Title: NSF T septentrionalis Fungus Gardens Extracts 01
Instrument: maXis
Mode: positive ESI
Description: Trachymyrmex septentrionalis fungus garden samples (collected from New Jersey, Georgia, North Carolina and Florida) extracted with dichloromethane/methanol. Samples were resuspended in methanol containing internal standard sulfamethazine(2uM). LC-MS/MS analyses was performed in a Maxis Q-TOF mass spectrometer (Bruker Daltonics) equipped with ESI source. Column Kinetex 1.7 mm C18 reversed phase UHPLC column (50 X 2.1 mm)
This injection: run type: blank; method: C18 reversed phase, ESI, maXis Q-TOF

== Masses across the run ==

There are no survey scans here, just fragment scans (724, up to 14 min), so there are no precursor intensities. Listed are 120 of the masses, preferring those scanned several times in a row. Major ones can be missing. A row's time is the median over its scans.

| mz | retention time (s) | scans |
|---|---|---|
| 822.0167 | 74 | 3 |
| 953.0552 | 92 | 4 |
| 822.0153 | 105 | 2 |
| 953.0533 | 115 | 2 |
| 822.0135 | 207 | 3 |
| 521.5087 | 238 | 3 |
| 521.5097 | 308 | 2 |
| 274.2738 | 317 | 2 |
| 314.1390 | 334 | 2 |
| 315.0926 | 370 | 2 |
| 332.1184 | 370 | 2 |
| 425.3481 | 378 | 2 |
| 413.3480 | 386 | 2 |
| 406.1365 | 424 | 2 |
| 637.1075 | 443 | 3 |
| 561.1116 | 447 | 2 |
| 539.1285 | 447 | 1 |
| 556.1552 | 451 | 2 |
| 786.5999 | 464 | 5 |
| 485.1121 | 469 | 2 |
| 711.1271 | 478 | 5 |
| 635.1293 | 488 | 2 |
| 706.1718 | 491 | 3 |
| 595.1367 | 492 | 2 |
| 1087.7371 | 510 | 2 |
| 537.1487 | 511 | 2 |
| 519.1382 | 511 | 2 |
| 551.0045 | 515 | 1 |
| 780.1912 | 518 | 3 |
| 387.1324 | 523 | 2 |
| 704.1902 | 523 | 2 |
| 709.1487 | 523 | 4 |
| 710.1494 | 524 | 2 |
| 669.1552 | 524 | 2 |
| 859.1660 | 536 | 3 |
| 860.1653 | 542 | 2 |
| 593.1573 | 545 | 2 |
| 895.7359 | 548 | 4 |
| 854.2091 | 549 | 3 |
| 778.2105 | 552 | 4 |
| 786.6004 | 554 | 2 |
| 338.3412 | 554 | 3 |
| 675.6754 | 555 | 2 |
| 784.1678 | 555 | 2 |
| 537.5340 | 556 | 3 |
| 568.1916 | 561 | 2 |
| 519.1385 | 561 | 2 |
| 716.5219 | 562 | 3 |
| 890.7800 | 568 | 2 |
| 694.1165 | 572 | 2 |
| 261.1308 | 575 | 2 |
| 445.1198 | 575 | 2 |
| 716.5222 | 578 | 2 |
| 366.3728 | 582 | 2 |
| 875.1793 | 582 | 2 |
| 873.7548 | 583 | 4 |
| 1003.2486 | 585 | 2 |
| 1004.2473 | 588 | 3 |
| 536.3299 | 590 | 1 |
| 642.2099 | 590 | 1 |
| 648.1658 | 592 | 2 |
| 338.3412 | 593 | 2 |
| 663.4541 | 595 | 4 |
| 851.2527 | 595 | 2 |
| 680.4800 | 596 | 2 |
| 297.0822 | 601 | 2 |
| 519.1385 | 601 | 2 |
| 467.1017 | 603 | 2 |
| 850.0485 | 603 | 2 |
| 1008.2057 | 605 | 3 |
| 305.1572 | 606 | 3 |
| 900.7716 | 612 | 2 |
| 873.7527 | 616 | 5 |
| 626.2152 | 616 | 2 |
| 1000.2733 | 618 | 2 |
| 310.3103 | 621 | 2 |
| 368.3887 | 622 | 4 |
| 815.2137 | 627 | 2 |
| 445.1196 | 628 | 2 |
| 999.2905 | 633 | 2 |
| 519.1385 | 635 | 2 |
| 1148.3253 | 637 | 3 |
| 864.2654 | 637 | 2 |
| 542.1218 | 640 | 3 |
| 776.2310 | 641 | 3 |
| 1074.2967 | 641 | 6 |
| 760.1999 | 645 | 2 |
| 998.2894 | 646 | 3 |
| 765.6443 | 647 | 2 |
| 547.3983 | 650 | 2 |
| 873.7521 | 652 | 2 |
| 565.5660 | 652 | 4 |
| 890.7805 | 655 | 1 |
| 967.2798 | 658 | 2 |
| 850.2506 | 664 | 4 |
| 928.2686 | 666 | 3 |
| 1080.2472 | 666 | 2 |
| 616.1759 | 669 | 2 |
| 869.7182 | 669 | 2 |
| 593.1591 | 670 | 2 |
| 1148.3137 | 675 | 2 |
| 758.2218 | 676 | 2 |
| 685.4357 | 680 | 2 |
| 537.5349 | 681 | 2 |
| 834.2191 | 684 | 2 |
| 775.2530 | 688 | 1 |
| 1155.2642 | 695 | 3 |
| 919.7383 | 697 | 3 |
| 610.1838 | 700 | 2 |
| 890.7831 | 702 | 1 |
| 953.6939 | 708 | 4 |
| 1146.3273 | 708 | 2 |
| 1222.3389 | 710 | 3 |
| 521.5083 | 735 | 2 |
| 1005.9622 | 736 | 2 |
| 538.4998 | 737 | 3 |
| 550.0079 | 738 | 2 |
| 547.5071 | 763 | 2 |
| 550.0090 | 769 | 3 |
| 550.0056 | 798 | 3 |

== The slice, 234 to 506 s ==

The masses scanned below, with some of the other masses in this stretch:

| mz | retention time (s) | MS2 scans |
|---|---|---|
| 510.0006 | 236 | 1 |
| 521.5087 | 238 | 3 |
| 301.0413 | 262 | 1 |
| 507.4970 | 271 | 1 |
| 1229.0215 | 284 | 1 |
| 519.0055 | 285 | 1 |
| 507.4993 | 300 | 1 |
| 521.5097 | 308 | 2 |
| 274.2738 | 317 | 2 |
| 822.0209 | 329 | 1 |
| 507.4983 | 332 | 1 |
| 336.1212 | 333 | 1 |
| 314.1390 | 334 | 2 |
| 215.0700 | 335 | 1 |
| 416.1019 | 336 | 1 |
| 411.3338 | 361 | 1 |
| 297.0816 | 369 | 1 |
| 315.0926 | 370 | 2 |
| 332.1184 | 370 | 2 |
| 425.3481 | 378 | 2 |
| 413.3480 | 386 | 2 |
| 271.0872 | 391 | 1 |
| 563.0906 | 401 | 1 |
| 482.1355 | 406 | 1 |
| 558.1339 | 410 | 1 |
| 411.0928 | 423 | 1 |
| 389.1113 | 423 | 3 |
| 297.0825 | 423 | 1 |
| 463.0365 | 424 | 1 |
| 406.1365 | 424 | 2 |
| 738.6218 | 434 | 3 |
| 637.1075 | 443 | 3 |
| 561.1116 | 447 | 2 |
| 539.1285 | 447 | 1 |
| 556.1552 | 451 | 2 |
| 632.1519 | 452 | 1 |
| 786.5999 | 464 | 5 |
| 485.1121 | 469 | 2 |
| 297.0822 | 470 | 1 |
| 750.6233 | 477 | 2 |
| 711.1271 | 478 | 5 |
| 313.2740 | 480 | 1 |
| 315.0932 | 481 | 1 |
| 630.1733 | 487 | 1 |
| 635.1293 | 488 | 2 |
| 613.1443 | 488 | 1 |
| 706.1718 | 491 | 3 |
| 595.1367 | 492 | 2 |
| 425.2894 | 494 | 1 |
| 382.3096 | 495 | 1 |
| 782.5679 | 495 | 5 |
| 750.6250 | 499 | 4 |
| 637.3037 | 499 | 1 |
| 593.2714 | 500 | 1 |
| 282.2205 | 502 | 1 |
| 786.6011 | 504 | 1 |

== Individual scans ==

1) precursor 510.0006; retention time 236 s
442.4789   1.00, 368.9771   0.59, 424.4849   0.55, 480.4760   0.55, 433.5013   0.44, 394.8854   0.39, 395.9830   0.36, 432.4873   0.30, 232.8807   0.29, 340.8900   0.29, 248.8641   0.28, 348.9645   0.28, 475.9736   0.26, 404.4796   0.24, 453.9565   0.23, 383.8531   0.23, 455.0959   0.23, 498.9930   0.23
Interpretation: Likely inorganic or metal-containing ion.

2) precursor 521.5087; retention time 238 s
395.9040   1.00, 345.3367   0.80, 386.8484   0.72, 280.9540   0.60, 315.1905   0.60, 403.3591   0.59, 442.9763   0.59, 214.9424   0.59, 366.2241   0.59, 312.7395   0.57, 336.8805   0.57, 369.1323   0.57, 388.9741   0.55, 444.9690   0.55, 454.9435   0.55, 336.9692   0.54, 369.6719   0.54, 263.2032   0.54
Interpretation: Likely inorganic or metal-containing ion.

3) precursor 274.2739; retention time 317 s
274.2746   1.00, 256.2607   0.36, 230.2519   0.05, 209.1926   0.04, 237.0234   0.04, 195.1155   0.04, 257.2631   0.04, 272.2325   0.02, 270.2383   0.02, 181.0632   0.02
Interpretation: Ion formula C16H36NO2+; adduct and structure open. A better scan would help confirm this.

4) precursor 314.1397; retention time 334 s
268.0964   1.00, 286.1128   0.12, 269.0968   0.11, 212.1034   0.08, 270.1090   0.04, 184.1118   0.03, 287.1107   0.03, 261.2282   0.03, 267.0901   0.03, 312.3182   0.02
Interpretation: [M+H]+ of C18H19NO4; best candidate, uncertain: Coumarin 314, CCOC(=O)c1cc2cc3c4c(c2oc1=O)CCCN4CCC3. A better scan would help confirm this.
Structure candidates for C18H19NO4 [M+H]+, most likely first:
Coumarin 314, CCOC(=O)c1cc2cc3c4c(c2oc1=O)CCCN4CCC3 0.67
none of these 0.33
Fragment ions:
268.0964 C16H14NO3+ (C2H6O lost)

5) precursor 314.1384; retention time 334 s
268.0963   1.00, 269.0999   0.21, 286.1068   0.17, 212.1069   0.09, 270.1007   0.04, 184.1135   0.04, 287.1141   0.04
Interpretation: Ion formula C18H20NO4+; adduct and structure open.
Fragment ions:
212.1069 C14H14NO+
268.0963 C16H14NO3+ (C2H6O lost)
286.1068 C16H16NO4+ (C2H4 lost)

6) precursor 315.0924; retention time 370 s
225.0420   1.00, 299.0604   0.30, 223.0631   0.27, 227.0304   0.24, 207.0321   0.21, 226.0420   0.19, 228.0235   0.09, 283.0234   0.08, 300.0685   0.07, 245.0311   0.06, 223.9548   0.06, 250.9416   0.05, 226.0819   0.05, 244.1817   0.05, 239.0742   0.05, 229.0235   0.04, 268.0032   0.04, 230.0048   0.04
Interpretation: Likely siloxane background ion. A better scan would help confirm this.

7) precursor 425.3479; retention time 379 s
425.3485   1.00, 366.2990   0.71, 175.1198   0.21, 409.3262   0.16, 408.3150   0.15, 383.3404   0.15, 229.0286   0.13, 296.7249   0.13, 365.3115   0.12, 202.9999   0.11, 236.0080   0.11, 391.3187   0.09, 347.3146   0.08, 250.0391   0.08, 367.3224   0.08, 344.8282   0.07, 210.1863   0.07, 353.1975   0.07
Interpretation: Ion formula C23H45N4O3+; adduct and structure open. A better scan would help confirm this.

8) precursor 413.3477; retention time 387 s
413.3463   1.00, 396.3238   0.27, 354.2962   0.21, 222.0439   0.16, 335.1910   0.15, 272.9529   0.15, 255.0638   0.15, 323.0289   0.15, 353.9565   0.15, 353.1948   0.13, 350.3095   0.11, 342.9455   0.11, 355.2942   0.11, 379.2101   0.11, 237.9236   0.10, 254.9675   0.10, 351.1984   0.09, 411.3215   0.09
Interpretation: Best ion formula, uncertain: C22H45N4O3+. A better scan would help confirm this.

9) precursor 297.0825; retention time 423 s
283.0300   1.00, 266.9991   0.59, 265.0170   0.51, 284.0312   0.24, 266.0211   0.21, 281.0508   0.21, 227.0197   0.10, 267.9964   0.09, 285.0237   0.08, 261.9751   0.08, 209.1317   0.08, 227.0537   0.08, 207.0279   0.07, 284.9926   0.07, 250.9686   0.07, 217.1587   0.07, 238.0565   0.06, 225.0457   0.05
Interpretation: Likely siloxane background ion. A better scan would help confirm this.

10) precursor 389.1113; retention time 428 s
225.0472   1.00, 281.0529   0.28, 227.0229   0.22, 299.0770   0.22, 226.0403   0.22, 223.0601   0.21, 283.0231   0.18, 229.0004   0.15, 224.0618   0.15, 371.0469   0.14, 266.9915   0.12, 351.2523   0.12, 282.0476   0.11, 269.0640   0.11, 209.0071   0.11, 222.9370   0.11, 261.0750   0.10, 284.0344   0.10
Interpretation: Best ion formula, uncertain: C20H16F3N2O3+. A better scan would help confirm this.
Fragment ions:
223.0601 C12H8F3N+•
261.0750 C15H10F3N+•
282.0476 C17H8F2O2+•
299.0770 C14H12F3NO3+•

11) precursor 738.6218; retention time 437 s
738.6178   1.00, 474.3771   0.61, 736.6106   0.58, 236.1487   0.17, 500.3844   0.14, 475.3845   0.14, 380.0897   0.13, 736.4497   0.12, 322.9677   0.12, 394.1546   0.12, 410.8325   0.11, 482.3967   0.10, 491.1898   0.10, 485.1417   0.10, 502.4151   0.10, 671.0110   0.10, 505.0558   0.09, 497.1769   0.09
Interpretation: Ranked ion formulas (unconfirmed): C44H84NO7+ 0.25. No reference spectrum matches.

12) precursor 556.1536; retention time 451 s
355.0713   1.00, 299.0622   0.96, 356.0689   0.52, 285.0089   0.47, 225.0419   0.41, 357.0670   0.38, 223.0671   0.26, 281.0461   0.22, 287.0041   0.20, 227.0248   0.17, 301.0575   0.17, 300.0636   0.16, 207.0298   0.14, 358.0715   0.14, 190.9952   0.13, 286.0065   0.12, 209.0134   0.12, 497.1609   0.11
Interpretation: Likely siloxane background ion. A better scan would help confirm this.

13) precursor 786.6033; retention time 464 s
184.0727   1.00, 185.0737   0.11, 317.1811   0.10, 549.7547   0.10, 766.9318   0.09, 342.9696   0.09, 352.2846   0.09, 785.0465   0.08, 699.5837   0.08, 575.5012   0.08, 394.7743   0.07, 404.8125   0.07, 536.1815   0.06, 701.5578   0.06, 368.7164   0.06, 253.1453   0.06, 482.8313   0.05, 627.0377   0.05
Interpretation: Lipid: PC 36:2 (C44H84NO8P, [M+H]+).
Fragment ions:
184.0727 C5H15NO4P+
352.2846 C21H38NO3+
575.5012 C37H67O4+

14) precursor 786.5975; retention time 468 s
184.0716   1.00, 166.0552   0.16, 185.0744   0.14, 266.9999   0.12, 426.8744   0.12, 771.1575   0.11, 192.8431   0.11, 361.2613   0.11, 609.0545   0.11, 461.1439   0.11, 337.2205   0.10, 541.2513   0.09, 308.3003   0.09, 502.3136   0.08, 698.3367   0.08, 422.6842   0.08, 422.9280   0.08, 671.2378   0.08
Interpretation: Best ion formula, uncertain: C44H85NO8P+.

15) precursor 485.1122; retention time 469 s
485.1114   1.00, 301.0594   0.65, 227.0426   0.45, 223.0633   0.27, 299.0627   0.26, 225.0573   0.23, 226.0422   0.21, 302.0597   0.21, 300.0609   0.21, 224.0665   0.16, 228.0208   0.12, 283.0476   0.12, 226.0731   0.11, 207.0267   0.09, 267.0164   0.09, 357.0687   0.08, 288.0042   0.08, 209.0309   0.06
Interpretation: Best ion formula, uncertain: C23H21F3N2NaO3S+. This ion alone may not settle the call.
Fragment ions:
223.0633 C12H9FN2Na+
225.0573 C11H13O3S+
485.1114 C23H21F3N2NaO3S+ precursor

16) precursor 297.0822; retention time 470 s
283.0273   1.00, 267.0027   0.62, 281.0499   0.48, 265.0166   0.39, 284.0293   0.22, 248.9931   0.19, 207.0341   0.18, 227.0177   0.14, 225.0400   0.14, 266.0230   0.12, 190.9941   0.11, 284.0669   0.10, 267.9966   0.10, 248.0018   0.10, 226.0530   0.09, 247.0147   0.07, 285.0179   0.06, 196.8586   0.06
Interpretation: Likely siloxane background ion. A better scan would help confirm this.

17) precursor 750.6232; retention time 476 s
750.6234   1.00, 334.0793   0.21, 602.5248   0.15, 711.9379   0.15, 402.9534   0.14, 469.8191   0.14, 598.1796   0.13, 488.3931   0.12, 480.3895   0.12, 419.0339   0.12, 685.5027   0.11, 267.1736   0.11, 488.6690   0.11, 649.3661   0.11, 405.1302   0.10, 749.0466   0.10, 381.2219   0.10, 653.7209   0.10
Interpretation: Best ion formula, uncertain: C45H84NO7+.

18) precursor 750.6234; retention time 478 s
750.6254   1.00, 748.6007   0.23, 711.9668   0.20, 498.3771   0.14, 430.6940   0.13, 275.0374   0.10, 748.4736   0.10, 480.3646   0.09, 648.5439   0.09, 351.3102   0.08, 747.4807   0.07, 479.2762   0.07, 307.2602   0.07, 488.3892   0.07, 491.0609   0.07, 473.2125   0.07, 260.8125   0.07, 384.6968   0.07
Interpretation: Best ion formula, uncertain: C45H84NO7+.

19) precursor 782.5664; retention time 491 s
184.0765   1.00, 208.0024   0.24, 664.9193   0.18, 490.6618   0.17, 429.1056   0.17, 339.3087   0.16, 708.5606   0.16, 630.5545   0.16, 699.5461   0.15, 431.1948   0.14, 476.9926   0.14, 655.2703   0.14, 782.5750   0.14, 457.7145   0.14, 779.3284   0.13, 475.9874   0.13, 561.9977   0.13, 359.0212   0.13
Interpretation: Ion formula C44H81NO8P+; adduct and structure open. A better scan would help confirm this.

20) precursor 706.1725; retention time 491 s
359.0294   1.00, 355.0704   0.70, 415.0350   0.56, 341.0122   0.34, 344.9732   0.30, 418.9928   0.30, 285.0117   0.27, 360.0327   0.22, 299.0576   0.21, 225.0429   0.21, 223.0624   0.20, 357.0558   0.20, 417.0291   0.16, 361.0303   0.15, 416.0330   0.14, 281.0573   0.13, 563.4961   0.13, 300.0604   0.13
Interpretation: Likely siloxane background ion. A better scan would help confirm this.

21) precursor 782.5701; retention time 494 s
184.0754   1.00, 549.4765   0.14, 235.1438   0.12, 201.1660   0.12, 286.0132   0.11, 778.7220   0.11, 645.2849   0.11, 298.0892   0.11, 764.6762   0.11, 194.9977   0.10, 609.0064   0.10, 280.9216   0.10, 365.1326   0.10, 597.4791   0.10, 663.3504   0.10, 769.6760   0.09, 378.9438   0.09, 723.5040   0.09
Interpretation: Probably PC 36:4, C44H80NO8P, as [M+H]+.
Fragment ions:
184.0754 C12H10NO+

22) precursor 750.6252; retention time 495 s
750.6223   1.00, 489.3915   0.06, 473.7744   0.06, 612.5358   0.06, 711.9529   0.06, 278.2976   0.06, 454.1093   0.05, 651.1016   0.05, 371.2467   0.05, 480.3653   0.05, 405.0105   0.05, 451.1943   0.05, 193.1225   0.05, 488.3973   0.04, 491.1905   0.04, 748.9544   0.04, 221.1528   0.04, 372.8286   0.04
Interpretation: Best ion formula, uncertain: C45H84NO7+.

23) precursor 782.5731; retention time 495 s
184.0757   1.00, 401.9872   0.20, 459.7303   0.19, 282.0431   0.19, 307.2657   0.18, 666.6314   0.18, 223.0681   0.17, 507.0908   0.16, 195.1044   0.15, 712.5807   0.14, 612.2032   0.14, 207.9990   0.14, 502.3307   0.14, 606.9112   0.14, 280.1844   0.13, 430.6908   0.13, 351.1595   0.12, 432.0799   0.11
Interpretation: Best ion formula, uncertain: C44H81NO8P+. A better scan would help confirm this.

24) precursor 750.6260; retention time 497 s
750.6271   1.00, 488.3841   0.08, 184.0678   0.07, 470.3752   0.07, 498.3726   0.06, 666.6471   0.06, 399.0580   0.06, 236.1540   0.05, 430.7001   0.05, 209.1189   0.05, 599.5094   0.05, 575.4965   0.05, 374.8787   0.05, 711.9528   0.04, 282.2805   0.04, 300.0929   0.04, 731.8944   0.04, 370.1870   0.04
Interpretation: Best ion formula, uncertain: C45H84NO7+. A better scan would help confirm this.

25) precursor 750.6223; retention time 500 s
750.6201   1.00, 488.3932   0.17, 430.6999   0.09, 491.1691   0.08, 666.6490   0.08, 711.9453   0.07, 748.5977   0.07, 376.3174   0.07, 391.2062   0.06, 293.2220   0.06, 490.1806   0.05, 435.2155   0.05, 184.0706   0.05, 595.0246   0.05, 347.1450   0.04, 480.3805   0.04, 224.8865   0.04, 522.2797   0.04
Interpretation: Best ion formula, uncertain: C45H84NO7+.

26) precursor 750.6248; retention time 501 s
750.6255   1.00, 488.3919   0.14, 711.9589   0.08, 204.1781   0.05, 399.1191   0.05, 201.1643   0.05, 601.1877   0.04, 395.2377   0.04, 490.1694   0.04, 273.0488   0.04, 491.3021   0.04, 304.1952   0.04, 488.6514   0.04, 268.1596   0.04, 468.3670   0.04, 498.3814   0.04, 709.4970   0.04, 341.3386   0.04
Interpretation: Best ion formula, uncertain: C45H84NO7+. A better scan would help confirm this.

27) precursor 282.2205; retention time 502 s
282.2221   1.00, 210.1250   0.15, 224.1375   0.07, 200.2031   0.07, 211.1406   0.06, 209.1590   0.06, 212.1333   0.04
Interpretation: Best ion formula, uncertain: C20H28N+. A better scan would help confirm this.

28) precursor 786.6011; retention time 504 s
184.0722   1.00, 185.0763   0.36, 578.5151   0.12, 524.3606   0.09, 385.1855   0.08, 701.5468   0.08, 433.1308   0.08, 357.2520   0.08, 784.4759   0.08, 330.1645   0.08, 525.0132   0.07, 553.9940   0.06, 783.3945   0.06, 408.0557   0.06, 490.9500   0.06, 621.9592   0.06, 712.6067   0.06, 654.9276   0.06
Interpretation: [M+H]+ of PC 36:2, C44H84NO8P (rule-based lipid annotation). Sum composition; the individual chains are not resolved.
Fragment ions:
184.0722 C5H15NO4P+
578.5151 C36H68NO4+
701.5468 C40H78O7P+ (C4H7NO lost)

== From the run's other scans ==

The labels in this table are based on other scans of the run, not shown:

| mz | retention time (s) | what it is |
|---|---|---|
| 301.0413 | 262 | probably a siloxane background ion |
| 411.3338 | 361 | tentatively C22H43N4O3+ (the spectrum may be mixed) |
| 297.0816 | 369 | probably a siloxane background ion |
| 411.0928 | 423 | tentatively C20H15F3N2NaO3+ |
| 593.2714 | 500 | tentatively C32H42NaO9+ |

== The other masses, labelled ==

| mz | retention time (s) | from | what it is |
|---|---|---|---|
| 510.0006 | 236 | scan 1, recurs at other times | probably an inorganic or metal-containing ion (perhaps background, or a peak's tail) |
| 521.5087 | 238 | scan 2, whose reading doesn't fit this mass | unknown |
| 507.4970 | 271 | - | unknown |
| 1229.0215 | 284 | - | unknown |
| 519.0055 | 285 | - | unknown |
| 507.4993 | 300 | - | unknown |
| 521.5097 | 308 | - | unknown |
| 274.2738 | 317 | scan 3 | probably C16H36NO2+ |
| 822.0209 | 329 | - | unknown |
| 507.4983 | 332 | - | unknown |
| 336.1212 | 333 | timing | probably [M+Na]+ of the molecule that gives 314.1390 (tentatively Coumarin 314), usually a lab contaminant |
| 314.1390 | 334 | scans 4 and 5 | tentatively Coumarin 314, C18H19NO4 [M+H]+, usually a lab contaminant |
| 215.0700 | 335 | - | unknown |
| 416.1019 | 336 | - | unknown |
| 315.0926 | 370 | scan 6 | probably a siloxane background ion |
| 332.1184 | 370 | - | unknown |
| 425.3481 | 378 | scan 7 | probably C23H45N4O3+ |
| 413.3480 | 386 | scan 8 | tentatively C22H45N4O3+ |
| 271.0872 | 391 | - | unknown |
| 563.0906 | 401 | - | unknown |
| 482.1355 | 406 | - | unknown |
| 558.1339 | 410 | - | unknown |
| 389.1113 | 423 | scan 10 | tentatively C20H16F3N2O3+ |
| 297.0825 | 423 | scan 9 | probably a siloxane background ion |
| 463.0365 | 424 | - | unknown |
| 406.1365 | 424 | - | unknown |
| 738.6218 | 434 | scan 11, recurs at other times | unknown (perhaps background, or a peak's tail) |
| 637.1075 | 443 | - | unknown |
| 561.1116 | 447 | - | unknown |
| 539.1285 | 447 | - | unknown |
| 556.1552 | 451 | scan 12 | probably a siloxane background ion |
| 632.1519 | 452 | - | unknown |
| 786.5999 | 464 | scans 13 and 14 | PC 36:2, C44H84NO8P [M+H]+ |
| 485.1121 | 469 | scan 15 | tentatively C23H21F3N2NaO3S+ |
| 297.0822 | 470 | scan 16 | probably a siloxane background ion |
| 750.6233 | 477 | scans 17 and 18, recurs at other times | tentatively C45H84NO7+ (perhaps background, or a peak's tail) |
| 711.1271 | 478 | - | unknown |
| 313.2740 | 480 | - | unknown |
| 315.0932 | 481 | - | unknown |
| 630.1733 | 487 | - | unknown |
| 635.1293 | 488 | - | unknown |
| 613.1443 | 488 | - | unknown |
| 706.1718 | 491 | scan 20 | probably a siloxane background ion |
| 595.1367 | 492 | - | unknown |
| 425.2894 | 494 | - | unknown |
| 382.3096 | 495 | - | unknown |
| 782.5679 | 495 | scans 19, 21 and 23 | likely PC 36:4, C44H80NO8P [M+H]+ |
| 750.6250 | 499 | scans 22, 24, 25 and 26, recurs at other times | tentatively C45H84NO7+ (perhaps background, or a peak's tail) |
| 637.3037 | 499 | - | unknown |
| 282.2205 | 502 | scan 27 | tentatively C20H28N+ |
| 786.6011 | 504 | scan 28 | PC 36:2, C44H84NO8P [M+H]+ |

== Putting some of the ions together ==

- At 334 s, 2 masses probably come from one molecule, tentatively Coumarin 314 (C18H19NO4), usually a lab contaminant: 314.1390 [M+H]+ and 336.1212 [M+Na]+.